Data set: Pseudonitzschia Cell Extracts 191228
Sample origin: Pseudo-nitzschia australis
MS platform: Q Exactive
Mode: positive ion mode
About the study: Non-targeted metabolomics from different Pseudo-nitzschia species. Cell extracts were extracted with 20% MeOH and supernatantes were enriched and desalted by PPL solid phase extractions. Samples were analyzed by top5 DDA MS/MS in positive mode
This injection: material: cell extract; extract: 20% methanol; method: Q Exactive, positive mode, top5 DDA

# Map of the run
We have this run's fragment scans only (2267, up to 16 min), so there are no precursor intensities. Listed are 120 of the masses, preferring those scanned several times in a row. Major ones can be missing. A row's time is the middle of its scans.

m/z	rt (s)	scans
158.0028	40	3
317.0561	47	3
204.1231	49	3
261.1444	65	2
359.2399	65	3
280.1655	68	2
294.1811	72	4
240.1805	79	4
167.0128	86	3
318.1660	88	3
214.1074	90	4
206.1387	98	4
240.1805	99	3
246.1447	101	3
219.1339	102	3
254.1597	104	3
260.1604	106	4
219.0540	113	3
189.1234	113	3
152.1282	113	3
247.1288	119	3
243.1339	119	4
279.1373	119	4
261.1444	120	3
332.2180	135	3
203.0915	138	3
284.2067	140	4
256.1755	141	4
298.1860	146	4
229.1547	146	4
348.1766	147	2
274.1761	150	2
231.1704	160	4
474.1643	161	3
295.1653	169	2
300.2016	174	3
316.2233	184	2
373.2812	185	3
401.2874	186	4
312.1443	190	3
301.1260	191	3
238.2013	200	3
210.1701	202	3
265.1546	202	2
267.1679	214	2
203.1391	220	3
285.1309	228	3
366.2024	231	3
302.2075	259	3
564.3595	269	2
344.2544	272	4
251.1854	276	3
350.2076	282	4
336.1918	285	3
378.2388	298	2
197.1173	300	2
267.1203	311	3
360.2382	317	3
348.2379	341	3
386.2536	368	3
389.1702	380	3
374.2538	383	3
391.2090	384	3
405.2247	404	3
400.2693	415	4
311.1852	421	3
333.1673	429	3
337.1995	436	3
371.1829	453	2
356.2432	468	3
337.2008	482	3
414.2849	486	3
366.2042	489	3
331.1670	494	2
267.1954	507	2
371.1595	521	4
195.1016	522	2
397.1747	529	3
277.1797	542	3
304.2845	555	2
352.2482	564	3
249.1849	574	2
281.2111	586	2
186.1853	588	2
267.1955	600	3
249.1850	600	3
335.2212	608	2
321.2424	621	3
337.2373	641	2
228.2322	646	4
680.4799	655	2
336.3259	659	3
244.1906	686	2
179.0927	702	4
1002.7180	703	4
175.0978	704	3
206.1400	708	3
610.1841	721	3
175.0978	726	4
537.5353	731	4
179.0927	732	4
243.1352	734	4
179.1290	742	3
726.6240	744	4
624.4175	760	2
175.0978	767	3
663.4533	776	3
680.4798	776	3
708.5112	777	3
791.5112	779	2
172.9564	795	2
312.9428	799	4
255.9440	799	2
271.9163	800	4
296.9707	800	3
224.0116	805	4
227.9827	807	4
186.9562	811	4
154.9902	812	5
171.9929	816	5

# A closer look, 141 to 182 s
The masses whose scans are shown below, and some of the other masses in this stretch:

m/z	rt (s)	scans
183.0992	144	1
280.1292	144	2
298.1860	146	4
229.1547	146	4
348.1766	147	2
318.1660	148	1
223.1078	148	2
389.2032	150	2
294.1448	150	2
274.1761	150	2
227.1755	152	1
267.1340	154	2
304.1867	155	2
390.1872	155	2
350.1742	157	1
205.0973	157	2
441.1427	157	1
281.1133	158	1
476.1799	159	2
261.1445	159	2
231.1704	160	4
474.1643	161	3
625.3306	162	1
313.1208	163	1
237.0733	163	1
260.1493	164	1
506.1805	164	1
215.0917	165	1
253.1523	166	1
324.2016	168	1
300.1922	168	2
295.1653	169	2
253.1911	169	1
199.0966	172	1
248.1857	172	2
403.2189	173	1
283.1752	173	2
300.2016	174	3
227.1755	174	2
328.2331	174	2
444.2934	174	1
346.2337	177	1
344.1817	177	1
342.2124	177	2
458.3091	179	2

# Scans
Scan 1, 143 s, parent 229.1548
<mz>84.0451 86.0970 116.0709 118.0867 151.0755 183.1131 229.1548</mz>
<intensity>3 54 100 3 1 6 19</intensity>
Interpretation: Tentatively H-Ile-Pro-OH, CCC(C)C(N)C(=O)N1CCCC1C(=O)O or a related isomer (C11H20N2O3, [M+H]+). (p = 0.51).
Chance of each structure for C11H20N2O3 [M+H]+:
- 0.18 H-Ile-Pro-OH, CCC(C)C(N)C(=O)N1CCCC1C(=O)O
- 0.14 Leucylproline, CC(C)CC(N)C(=O)N1CCCC1C(=O)O
- 0.68 none of these
Assigned peaks:
- 86.0970 = C5H12N+
- 116.0709 = C5H10NO2+
- 183.1131 = C9H15N2O2+ loss of C2H6O
- 229.1548 = C11H21N2O3+ (precursor)

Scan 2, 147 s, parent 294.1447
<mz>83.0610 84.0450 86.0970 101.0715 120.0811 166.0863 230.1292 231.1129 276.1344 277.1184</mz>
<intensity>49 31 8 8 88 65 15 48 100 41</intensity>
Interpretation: Tentatively Gln-Phe, NC(=O)CCC(N)C(=O)NC(Cc1ccccc1)C(=O)O or a related isomer (C14H19N3O4, [M+H]+). (p = 0.68). Class: Carboxylic acids and derivatives.
Assigned peaks:
- 83.0610 = C4H7N2+
- 84.0450 = C4H6NO+
- 86.0970 = C5H12N+
- 101.0715 = C4H9N2O+
- 120.0811 = C8H10N+
- 166.0863 = C9H12NO2+
- 230.1292 = C13H16N3O+ loss of CH2O2 + H2O
- 231.1129 = C13H15N2O2+ loss of CH5NO2
- 276.1344 = C14H18N3O3+ loss of H2O
- 277.1184 = C14H17N2O4+ loss of NH3

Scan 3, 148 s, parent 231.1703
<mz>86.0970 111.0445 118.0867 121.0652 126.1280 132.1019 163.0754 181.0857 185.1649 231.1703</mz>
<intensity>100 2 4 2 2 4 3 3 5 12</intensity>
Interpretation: Tentatively H-Ile-Val-OH, CCC(C)C(N)C(=O)NC(C(=O)O)C(C)C or a related isomer (C11H22N2O3, [M+H]+). (p = 0.51).
Assigned peaks:
- 86.0970 = C5H12N+
- 118.0867 = C5H12NO2+
- 132.1019 = C6H14NO2+ loss of C5H9NO
- 185.1649 = C10H21N2O+ loss of CH2O2
- 231.1703 = C11H23N2O3+ (precursor)

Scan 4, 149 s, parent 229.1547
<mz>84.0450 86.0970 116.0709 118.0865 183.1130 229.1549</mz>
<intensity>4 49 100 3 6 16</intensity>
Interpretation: Tentatively H-Ile-Pro-OH, CCC(C)C(N)C(=O)N1CCCC1C(=O)O or a related isomer (C11H20N2O3, [M+H]+). (p = 0.51).
Chance of each structure for C11H20N2O3 [M+H]+:
- 0.18 H-Ile-Pro-OH, CCC(C)C(N)C(=O)N1CCCC1C(=O)O
- 0.14 Leucylproline, CC(C)CC(N)C(=O)N1CCCC1C(=O)O
- 0.68 none of these
Assigned peaks:
- 86.0970 = C5H12N+
- 116.0709 = C5H10NO2+
- 183.1130 = C9H15N2O2+ loss of C2H6O
- 229.1549 = C11H21N2O3+ (precursor)

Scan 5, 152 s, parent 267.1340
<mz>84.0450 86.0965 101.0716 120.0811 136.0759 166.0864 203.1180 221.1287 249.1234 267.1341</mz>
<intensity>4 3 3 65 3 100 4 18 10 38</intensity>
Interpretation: Likely H-Thr-Phe-OH, CC(O)C(N)C(=O)NC(Cc1ccccc1)C(=O)O or a close isomer (C13H18N2O4, [M+H]+). (p = 0.86).
Assigned peaks:
- 84.0450 = C4H6NO+
- 120.0811 = C8H10N+
- 166.0864 = C9H12NO2+
- 203.1180 = C12H15N2O+ loss of CH2O2 + H2O
- 221.1287 = C12H17N2O2+ loss of CH2O2
- 249.1234 = C13H17N2O3+ loss of H2O
- 267.1341 = C13H19N2O4+ (precursor)

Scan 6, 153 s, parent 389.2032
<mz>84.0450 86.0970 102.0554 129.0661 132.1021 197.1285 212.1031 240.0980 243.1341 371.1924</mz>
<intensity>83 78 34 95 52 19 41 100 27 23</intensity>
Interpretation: Likely formula C16H28N4O7 ([M+H]+, ion C16H29N4O7+). (p = 0.94).
Chance of each structure for C16H28N4O7 [M+H]+:
- 0.06 Gln-Glu-Ile, CCC(C)C(NC(=O)C(CCC(=O)O)NC(=O)C(N)CCC(N)=O)C(=O)O
- 0.04 Glu-Gln-Ile, CCC(C)C(NC(=O)C(CCC(N)=O)NC(=O)C(N)CCC(=O)O)C(=O)O
- 0.90 none of these
Assigned peaks:
- 84.0450 = C4H6NO+
- 86.0970 = C5H12N+
- 102.0554 = C4H8NO2+
- 129.0661 = C5H9N2O2+
- 132.1021 = C6H14NO2+
- 197.1285 = C10H17N2O2+
- 212.1031 = C9H14N3O3+
- 240.0980 = C10H14N3O4+
- 243.1341 = C11H19N2O4+
- 371.1924 = C16H27N4O6+ loss of H2O

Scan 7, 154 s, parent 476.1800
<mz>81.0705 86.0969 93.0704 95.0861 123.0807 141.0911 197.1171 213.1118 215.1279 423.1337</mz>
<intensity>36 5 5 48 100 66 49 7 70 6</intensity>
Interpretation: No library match. Formula: undetermined. Small ions: 141.0911 C8H13O2+, 123.0807 C8H11O+, 95.0861 C7H11+, 86.0969 C5H12N+, 81.0705 C6H9+.

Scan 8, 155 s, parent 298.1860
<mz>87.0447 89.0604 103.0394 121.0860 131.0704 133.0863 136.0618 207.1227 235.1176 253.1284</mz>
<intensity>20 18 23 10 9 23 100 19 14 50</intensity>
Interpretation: Likely formula C12H24O7 ([M+NH4]+, ion C12H28NO7+). A better scan would help confirm this. (p = 0.91).
Chance of each structure for C12H24O7 [M+NH4]+:
- 0.43 CCOC(=O)COCCOCCOCCOCCO
- 0.57 none of these
Assigned peaks:
- 87.0447 = C4H7O2+
- 89.0604 = C4H9O2+
- 103.0394 = C4H7O3+
- 121.0860 = C5H13O3+
- 131.0704 = C6H11O3+
- 133.0863 = C6H13O3+
- 207.1227 = C9H19O5+ loss of C3H9NO2
- 235.1176 = C10H19O6+
- 253.1284 = C10H21O7+ loss of C2H7N

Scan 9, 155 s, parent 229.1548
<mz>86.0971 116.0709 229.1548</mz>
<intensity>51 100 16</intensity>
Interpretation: Likely formula C11H20N2O3 ([M+H]+, ion C11H21N2O3+). (p = 0.99).
Chance of each structure for C11H20N2O3 [M+H]+:
- 0.29 H-Ile-Pro-OH, CCC(C)C(N)C(=O)N1CCCC1C(=O)O
- 0.17 Leucylproline, CC(C)CC(N)C(=O)N1CCCC1C(=O)O
- 0.54 none of these
Assigned peaks:
- 86.0971 = C5H12N+
- 116.0709 = C5H10NO2+
- 229.1548 = C11H21N2O3+ (precursor)

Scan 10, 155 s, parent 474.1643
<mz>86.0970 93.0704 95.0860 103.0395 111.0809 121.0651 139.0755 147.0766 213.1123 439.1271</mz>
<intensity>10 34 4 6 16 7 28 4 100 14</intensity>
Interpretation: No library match. Formula: undetermined. Losses from the precursor: H2O + NH3 to 439.1271. Small ions: 139.0755 C8H11O2+, 121.0651 C8H9O+, 111.0809 C7H11O+, 103.0395 C4H7O3+, 93.0704 C7H9+, 86.0970 C5H12N+.

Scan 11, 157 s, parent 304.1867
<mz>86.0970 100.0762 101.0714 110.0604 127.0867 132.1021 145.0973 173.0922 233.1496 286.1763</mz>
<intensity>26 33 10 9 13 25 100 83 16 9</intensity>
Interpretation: Likely formula C13H25N3O5 ([M+H]+, ion C13H26N3O5+). (p = 0.98). Class: Polypeptides.
Chance of each structure for C13H25N3O5 [M+H]+:
- 0.11 Ala-Thr-Leu, CC(C)CC(NC(=O)C(NC(=O)C(C)N)C(C)O)C(=O)O
- 0.06 Thr-Ala-Leu, CC(C)CC(NC(=O)C(C)NC(=O)C(N)C(C)O)C(=O)O
- 0.04 Ala-Thr-Ile, CCC(C)C(NC(=O)C(NC(=O)C(C)N)C(C)O)C(=O)O
- 0.79 none of these
Assigned peaks:
- 86.0970 = C5H12N+
- 100.0762 = C5H10NO+
- 101.0714 = C4H9N2O+
- 110.0604 = C6H8NO+
- 127.0867 = C6H11N2O+
- 132.1021 = C6H14NO2+
- 145.0973 = C6H13N2O2+
- 173.0922 = C7H13N2O3+
- 233.1496 = C10H21N2O4+ loss of C3H5NO
- 286.1763 = C13H24N3O4+ loss of H2O

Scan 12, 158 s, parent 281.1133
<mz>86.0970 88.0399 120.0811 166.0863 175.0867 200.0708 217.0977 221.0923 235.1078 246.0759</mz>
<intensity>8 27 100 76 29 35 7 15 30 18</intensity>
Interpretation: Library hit: Asp-Phe; C13H16N2O5; [M+H]+; c1cccc(CC(N=C(O)C(N)CC(=O)O)C(=O)O)c1.
Assigned peaks:
- 88.0399 = C3H6NO2+
- 120.0811 = C8H10N+ phenylalanine immonium
- 166.0863 = C9H12NO2+
- 175.0867 = C10H11N2O+
- 200.0708 = C12H10NO2+
- 217.0977 = C12H13N2O2+ loss of CH2O2 + H2O
- 221.0923 = C11H13N2O3+ (*C(N)C(O)=NC(Cc1ccccc1)C(=O)O)
- 235.1078 = C12H15N2O3+ loss of CH2O2
- 246.0759 = C13H12NO4+ loss of H2O + NH3

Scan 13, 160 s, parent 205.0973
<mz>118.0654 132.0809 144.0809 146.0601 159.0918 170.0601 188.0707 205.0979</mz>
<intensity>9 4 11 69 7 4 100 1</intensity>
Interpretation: Neutral formula C11H12N2O2 ([M+H]+); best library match Tryptophan, SMILES c1(CC(N)C(=O)O)c[nH]c2ccccc12. The isomer O=C(O)CNCc1c[nH]c2ccccc12 fits about as well.
Assigned peaks:
- 118.0654 = C8H8N+ loss of C3H5NO2
- 132.0809 = C9H10N+ loss of C2H3NO2
- 144.0809 = C10H10N+ loss of CH3NO2
- 146.0601 = C9H8NO+ loss of C2H5NO
- 159.0918 = C10H11N2+ loss of CH2O2
- 170.0601 = C11H8NO+ loss of H2O + NH3
- 188.0707 = C11H10NO2+ loss of NH3
- 205.0979 = C11H13N2O2+ (precursor)

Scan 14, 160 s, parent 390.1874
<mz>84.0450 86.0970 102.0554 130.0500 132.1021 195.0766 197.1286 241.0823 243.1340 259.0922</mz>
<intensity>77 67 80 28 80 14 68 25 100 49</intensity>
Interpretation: Tentatively Glu-Glu-Ile, CCC(C)C(NC(=O)C(CCC(=O)O)NC(=O)C(N)CCC(=O)O)C(=O)O or a related isomer (C16H27N3O8, [M+H]+). (p = 0.51).
Assigned peaks:
- 84.0450 = C4H6NO+
- 86.0970 = C5H12N+
- 102.0554 = C4H8NO2+
- 130.0500 = C5H8NO3+
- 132.1021 = C6H14NO2+
- 195.0766 = C9H11N2O3+
- 197.1286 = C10H17N2O2+
- 241.0823 = C10H13N2O5+
- 243.1340 = C11H19N2O4+
- 259.0922 = C10H15N2O6+

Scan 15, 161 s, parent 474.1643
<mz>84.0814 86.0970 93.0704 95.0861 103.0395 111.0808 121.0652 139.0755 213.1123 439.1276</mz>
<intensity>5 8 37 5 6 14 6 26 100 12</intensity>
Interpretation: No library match. Formula: undetermined. Losses from the precursor: H2O + NH3 to 439.1276. Small ions: 139.0755 C8H11O2+, 121.0652 C8H9O+, 111.0808 C7H11O+, 103.0395 C4H7O3+, 95.0861 C7H11+, 93.0704 C7H9+, 86.0970 C5H12N+.

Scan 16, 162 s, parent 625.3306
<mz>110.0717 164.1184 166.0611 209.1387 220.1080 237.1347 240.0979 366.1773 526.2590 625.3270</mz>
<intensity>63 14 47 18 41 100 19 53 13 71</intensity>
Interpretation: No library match. Formula: undetermined. Small ions: 166.0611 C7H8N3O2+, 164.1184 C9H14N3+, 110.0717 C5H8N3+. Commonly read as 110.0717 (histidine immonium), though other structures fit.

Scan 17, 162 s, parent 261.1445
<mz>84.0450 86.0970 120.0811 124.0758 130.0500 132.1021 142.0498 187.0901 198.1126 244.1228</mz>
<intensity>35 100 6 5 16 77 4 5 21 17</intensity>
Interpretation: C11H20N2O5, seen as [M+H]+. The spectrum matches gamma-Glutamylleucine, CC(C)CC(NC(=O)CCC(N)C(=O)O)C(=O)O (MSI level 2). Stereochemistry is not determined.
Assigned peaks:
- 84.0450 = C4H6NO+
- 86.0970 = C5H12N+
- 130.0500 = C5H8NO3+
- 132.1021 = C6H14NO2+
- 142.0498 = C6H8NO3+
- 198.1126 = C10H16NO3+ loss of CH5NO2

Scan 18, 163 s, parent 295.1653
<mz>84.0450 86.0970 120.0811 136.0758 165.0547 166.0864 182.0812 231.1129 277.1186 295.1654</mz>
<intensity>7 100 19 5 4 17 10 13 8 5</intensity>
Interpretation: Tentatively H-Leu-Tyr-OH, CC(C)CC(N)C(=O)NC(Cc1ccc(O)cc1)C(=O)O or a related isomer (C15H22N2O4, [M+H]+). (p = 0.56). Class: Carboxylic acids and derivatives.
Assigned peaks:
- 84.0450 = C4H6NO+
- 86.0970 = C5H12N+
- 120.0811 = C8H10N+
- 136.0758 = C8H10NO+
- 165.0547 = C9H9O3+
- 166.0864 = C9H12NO2+
- 182.0812 = C9H12NO3+
- 231.1129 = C13H15N2O2+
- 295.1654 = C15H23N2O4+ (precursor)

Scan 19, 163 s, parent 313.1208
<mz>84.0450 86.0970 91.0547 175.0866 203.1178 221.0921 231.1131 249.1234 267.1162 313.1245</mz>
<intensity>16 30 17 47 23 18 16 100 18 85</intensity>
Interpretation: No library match. Formula candidates: C14H21N2O4S+, score 0.75. If right, neutral C14H20N2O4S, [M+H]+. If C14H21N2O4S+: peaks explained: 267.1162 C13H19N2O2S+, 249.1234 C13H17N2O3+, 231.1131 C13H15N2O2+, 221.0921 C11H13N2O3+, 203.1178 C12H15N2O+, 175.0866 C10H11N2O+, 91.0547 C7H7+, 86.0970 C5H12N+, 84.0450 C4H6NO+. Losses from the precursor: CH2O2 to 267.1162.

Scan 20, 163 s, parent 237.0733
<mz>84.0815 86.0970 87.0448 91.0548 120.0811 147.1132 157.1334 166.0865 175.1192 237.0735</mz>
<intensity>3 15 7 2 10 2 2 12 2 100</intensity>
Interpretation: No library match. Formula: undetermined. Small ions: 91.0548 C7H7+, 86.0970 C5H12N+. Commonly read as 86.0970 (leucine or isoleucine immonium), though other structures fit.

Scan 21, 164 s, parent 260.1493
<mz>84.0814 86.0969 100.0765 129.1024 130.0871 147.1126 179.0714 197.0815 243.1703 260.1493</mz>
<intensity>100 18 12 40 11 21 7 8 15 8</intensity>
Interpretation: Likely formula C12H21NO5 ([M+H]+, ion C12H22NO5+). (p = 0.85).
Assigned peaks:
- 84.0814 = C5H10N+
- 86.0969 = C5H12N+
- 100.0765 = C5H10NO+
- 130.0871 = C6H12NO2+
- 179.0714 = C10H11O3+
- 197.0815 = C10H13O4+
- 260.1493 = C12H22NO5+ (precursor)

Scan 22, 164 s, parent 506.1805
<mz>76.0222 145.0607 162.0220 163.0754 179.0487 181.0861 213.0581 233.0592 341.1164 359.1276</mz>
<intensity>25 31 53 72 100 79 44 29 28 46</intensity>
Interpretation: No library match. Formula candidates: C20H32N3O10S+, score 0.11. Small ions: 145.0607 C5H9N2O3+.

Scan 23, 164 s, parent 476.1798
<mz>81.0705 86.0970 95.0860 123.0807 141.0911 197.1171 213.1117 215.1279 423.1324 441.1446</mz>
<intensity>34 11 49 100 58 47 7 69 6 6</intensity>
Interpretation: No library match. Formula: undetermined. Small ions: 141.0911 C8H13O2+, 123.0807 C8H11O+, 95.0860 C7H11+, 86.0970 C5H12N+, 81.0705 C6H9+.

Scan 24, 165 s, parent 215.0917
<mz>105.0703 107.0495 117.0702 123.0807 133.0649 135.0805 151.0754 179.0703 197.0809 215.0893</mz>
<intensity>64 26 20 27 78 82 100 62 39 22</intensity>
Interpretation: Likely formula C10H14O5 ([M+H]+, ion C10H15O5+). (p = 0.83).
Assigned peaks:
- 105.0703 = C8H9+
- 107.0495 = C7H7O+
- 117.0702 = C9H9+
- 123.0807 = C8H11O+ loss of C2H4O4
- 133.0649 = C9H9O+
- 135.0805 = C9H11O+ loss of CH4O4
- 151.0754 = C9H11O2+ loss of CH2O2 + H2O
- 179.0703 = C10H11O3+ loss of 2 H2O
- 197.0809 = C10H13O4+ loss of H2O
- 215.0893 = C10H15O5+ (precursor)

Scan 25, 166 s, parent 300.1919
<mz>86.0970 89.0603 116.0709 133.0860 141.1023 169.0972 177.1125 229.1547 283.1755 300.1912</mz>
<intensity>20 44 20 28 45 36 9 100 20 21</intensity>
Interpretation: Likely formula C14H25N3O4 ([M+H]+, ion C14H26N3O4+). (p = 0.99).
Chance of each structure for C14H25N3O4 [M+H]+:
- 0.16 Ala-Pro-Ile, CCC(C)C(NC(=O)C1CCCN1C(=O)C(C)N)C(=O)O
- 0.04 Ala-Pro-Leu, CC(C)CC(NC(=O)C1CCCN1C(=O)C(C)N)C(=O)O
- 0.80 none of these
Assigned peaks:
- 86.0970 = C5H12N+
- 116.0709 = C5H10NO2+
- 141.1023 = C7H13N2O+
- 169.0972 = C8H13N2O2+
- 229.1547 = C11H21N2O3+ loss of C3H5NO
- 300.1912 = C14H26N3O4+ (precursor)

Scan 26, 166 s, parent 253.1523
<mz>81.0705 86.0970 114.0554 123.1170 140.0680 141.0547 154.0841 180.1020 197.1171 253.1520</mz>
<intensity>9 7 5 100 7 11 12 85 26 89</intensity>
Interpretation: Likely formula C11H22N2O3 ([M+Na]+, ion C11H22N2NaO3+). Another ion of the same compound would help confirm this. (p = 0.92).
Assigned peaks:
- 81.0705 = C6H9+
- 86.0970 = C5H12N+
- 114.0554 = C5H8NO2+
- 123.1170 = C9H15+
- 140.0680 = C5H11NNaO2+
- 141.0547 = C7H9O3+
- 154.0841 = C6H13NNaO2+ loss of C5H9NO
- 180.1020 = C10H14NO2+
- 197.1171 = C11H17O3+
- 253.1520 = C11H22N2NaO3+ (precursor)

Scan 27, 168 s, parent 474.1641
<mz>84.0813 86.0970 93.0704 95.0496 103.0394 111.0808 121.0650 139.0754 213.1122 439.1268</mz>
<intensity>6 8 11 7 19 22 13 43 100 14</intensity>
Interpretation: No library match. Formula: undetermined. Losses from the precursor: H2O + NH3 to 439.1268. Small ions: 121.0650 C8H9O+, 111.0808 C7H11O+, 103.0394 C4H7O3+, 95.0496 C6H7O+, 93.0704 C7H9+, 86.0970 C5H12N+, 84.0813 C5H10N+.

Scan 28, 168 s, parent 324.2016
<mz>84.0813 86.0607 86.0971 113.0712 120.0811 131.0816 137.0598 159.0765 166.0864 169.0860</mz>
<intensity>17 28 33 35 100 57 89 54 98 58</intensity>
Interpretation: The ion is C14H30NO7+. Another ion of the same compound would help confirm this. (p = 0.95).
Assigned peaks:
- 84.0813 = C5H10N+
- 86.0607 = C4H8NO+
- 86.0971 = C5H12N+
- 120.0811 = C8H10N+
- 137.0598 = C8H9O2+
- 166.0864 = C9H12NO2+
- 169.0860 = C9H13O3+

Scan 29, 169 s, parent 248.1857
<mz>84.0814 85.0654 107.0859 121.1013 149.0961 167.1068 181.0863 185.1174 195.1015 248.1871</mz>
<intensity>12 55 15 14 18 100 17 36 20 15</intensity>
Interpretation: The ion is C12H26NO4+. (p = 0.99).
Assigned peaks:
- 85.0654 = C5H9O+
- 107.0859 = C8H11+
- 121.1013 = C9H13+
- 149.0961 = C10H13O+
- 167.1068 = C10H15O2+
- 185.1174 = C10H17O3+
- 248.1871 = C12H26NO4+ (precursor)

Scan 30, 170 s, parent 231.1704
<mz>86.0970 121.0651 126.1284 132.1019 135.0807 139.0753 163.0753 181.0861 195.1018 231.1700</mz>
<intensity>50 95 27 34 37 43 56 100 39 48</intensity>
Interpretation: Likely formula C11H22N2O3 ([M+H]+, ion C11H23N2O3+). A better scan would help confirm this. (p = 0.80).
Chance of each structure for C11H22N2O3 [M+H]+:
- 0.08 2-(5-aminopentanoylamino)-4-methylpentanoic acid, CC(C)CC(NC(=O)CCCCN)C(=O)O
- 0.03 2-(3-isobutylureido)-3-methylpentanoic acid, CCC(C)C(NC(=O)NCC(C)C)C(=O)O
- 0.03 Valylleucine, CC(C)CC(NC(=O)C(N)C(C)C)C(=O)O
- 0.86 none of these
Assigned peaks:
- 86.0970 = C5H12N+
- 121.0651 = C8H9O+
- 126.1284 = C8H16N+
- 132.1019 = C6H14NO2+ loss of C5H9NO
- 135.0807 = C9H11O+
- 139.0753 = C8H11O2+
- 231.1700 = C11H23N2O3+ (precursor)

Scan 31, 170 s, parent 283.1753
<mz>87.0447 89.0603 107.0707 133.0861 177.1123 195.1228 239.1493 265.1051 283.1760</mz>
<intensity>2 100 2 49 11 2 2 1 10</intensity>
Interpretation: Level 2: Hexaethylene glycol | C12H26O7 | [M+H]+ | C(COCCOCCOCCOCCO)OCCO.
Assigned peaks:
- 87.0447 = C4H7O2+
- 89.0603 = C4H9O2+ (*CCOCCO)
- 133.0861 = C6H13O3+ (*CCOCCOCCO)
- 177.1123 = C8H17O4+ (*CCOCCOCCOCCO)
- 195.1228 = C8H19O5+ (*OCCOCCOCCOCCO)
- 239.1493 = C10H23O6+ loss of C2H4O
- 283.1760 = C12H27O7+ (precursor)

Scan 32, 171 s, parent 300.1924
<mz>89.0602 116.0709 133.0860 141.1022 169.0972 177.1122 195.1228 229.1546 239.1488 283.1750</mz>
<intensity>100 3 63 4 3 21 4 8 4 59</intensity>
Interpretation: Likely formula C14H25N3O4 ([M+H]+, ion C14H26N3O4+). (p = 0.70).
Assigned peaks:
- 229.1546 = C11H21N2O3+ loss of C3H5NO

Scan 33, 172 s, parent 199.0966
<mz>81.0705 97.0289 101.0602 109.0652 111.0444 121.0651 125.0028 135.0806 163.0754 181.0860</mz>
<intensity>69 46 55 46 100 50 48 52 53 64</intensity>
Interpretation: The ion is C10H15O4+. (p = 0.99).
Assigned peaks:
- 81.0705 = C6H9+
- 97.0289 = C5H5O2+
- 101.0602 = C5H9O2+ loss of C5H6O2
- 109.0652 = C7H9O+ loss of C3H6O3
- 111.0444 = C6H7O2+ loss of C4H8O2
- 121.0651 = C8H9O+ loss of C2H6O3
- 135.0806 = C9H11O+ loss of CH2O2 + H2O
- 163.0754 = C10H11O2+ loss of 2 H2O
- 181.0860 = C10H13O3+ loss of H2O

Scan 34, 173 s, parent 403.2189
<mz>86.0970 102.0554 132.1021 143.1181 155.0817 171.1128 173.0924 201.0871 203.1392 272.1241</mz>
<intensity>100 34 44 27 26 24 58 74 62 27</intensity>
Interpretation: Likely formula C17H30N4O7 ([M+H]+, ion C17H31N4O7+). (p = 0.97). Class: Polypeptides.
Assigned peaks:
- 86.0970 = C5H12N+
- 102.0554 = C4H8NO2+
- 132.1021 = C6H14NO2+
- 143.1181 = C7H15N2O+
- 155.0817 = C7H11N2O2+
- 171.1128 = C8H15N2O2+
- 173.0924 = C7H13N2O3+
- 201.0871 = C8H13N2O4+
- 203.1392 = C9H19N2O3+
- 272.1241 = C11H18N3O5+

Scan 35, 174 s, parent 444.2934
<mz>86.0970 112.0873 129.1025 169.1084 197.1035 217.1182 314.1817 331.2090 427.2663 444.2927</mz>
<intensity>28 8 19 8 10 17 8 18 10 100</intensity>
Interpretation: Ion formula probably C19H38N7O5+. (p = 0.59).
Assigned peaks:
- 86.0970 = C5H12N+
- 112.0873 = C5H10N3+
- 129.1025 = C6H13N2O+
- 169.1084 = C7H13N4O+
- 197.1035 = C8H13N4O2+
- 217.1182 = C9H17N2O4+
- 331.2090 = C13H27N6O4+
- 427.2663 = C19H35N6O5+ loss of NH3
- 444.2927 = C19H38N7O5+ (precursor)

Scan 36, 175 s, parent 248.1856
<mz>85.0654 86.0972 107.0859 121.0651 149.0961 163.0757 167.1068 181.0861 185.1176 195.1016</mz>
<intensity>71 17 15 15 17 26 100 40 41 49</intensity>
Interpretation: Ion formula probably C12H26NO4+. (p = 0.84).
Chance of each structure for C12H22O4 [M+NH4]+:
- 0.18 10-ethoxy-10-oxodecanoic acid, CCOC(=O)CCCCCCCCC(=O)O
- 0.82 none of these
Assigned peaks:
- 85.0654 = C5H9O+
- 86.0972 = C5H12N+
- 107.0859 = C8H11+
- 121.0651 = C8H9O+
- 149.0961 = C10H13O+
- 167.1068 = C10H15O2+
- 185.1176 = C10H17O3+

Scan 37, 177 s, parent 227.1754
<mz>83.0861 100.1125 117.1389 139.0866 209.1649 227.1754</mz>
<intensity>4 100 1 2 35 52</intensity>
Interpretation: The ion is C12H23N2O2+. (p = 1.00).
Assigned peaks:
- 100.1125 = C6H14N+
- 209.1649 = C12H21N2O+ loss of H2O
- 227.1754 = C12H23N2O2+ (precursor)

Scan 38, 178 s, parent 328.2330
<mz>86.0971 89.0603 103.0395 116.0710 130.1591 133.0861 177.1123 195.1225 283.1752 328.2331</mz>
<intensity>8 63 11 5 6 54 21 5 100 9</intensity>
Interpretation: Tentatively CCOCCOCCOCCOCCOCCOCCO (C14H30O7, [M+NH4]+). (p = 0.61).
Chance of each structure for C14H30O7 [M+NH4]+:
- 0.61 CCOCCOCCOCCOCCOCCOCCO
- 0.39 none of these
Assigned peaks:
- 89.0603 = C4H9O2+
- 103.0395 = C4H7O3+
- 133.0861 = C6H13O3+
- 177.1123 = C8H17O4+
- 195.1225 = C8H19O5+
- 283.1752 = C12H27O7+ loss of C2H7N
- 328.2331 = C14H34NO7+ (precursor)

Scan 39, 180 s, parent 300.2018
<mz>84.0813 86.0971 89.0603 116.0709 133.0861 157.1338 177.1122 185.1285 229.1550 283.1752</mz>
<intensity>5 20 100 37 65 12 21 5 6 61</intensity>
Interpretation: Elutes with scan 31, and together they fit one molecule, C12H26O7, as [M+H]+ there and [M+NH4]+ here. The ion is then C12H30NO7+.
Assigned peaks:
- 89.0603 = C4H9O2+
- 133.0861 = C6H13O3+
- 283.1752 = C12H27O7+ loss of NH3

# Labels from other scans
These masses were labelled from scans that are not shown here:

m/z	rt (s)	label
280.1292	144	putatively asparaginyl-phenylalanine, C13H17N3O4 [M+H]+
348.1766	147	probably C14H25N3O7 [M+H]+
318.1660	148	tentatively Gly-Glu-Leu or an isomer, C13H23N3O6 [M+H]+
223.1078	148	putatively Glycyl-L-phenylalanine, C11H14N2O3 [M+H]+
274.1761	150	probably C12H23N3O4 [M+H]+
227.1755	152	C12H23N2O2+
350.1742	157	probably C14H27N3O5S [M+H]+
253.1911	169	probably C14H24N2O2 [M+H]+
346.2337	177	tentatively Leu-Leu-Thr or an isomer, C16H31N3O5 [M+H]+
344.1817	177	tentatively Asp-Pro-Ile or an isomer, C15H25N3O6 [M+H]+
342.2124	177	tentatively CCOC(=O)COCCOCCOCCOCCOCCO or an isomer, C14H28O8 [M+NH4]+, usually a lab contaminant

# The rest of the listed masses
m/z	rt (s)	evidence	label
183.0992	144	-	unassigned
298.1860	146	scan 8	probably C12H24O7 [M+NH4]+
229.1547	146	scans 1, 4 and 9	tentatively H-Ile-Pro-OH or an isomer, C11H20N2O3 [M+H]+
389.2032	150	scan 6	probably C16H28N4O7 [M+H]+
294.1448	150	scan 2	tentatively Gln-Phe or an isomer, C14H19N3O4 [M+H]+
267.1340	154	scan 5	likely H-Thr-Phe-OH or an isomer, C13H18N2O4 [M+H]+
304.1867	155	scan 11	probably C13H25N3O5 [M+H]+
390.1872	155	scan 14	tentatively Glu-Glu-Ile or an isomer, C16H27N3O8 [M+H]+
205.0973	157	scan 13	putatively Tryptophan or an isomer, C11H12N2O2 [M+H]+
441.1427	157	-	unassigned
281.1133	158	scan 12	putatively Asp-Phe, C13H16N2O5 [M+H]+
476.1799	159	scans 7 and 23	unassigned
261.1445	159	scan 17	putatively gamma-Glutamylleucine or an isomer, C11H20N2O5 [M+H]+
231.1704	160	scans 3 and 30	tentatively H-Ile-Val-OH or an isomer, C11H22N2O3 [M+H]+
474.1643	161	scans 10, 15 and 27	unassigned
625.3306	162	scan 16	unassigned
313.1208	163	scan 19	unassigned
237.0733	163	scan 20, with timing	probably [M+Na]+ of the molecule that gives 215.0917 (C10H14O5)
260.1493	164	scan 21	probably C12H21NO5 [M+H]+
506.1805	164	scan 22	unassigned
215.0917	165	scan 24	probably C10H14O5 [M+H]+
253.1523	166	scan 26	probably C11H22N2O3 [M+Na]+
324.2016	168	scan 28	probably C14H30NO7+
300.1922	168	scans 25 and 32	probably C14H25N3O4 [M+H]+
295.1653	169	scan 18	tentatively H-Leu-Tyr-OH or an isomer, C15H22N2O4 [M+H]+
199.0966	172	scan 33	C10H15O4+
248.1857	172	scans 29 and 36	C12H26NO4+
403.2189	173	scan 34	probably C17H30N4O7 [M+H]+
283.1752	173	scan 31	putatively Hexaethylene glycol, C12H26O7 [M+H]+, usually a lab contaminant
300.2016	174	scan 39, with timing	probably [M+NH4]+ of the molecule that gives 283.1752 (putatively Hexaethylene glycol), usually a lab contaminant
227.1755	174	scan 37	C12H23N2O2+
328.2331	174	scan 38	tentatively CCOCCOCCOCCOCCOCCOCCO, C14H30O7 [M+NH4]+, usually a lab contaminant
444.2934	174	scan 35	tentatively C19H38N7O5+
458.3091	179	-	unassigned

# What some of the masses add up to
- At 165 s, 2 masses probably come from one molecule, C10H14O5: 215.0917 [M+H]+ and 237.0733 [M+Na]+.
- At 173 s, 2 masses probably come from one molecule, putatively Hexaethylene glycol (C12H26O7), usually a lab contaminant: 283.1752 [M+H]+ and 300.2016 [M+NH4]+.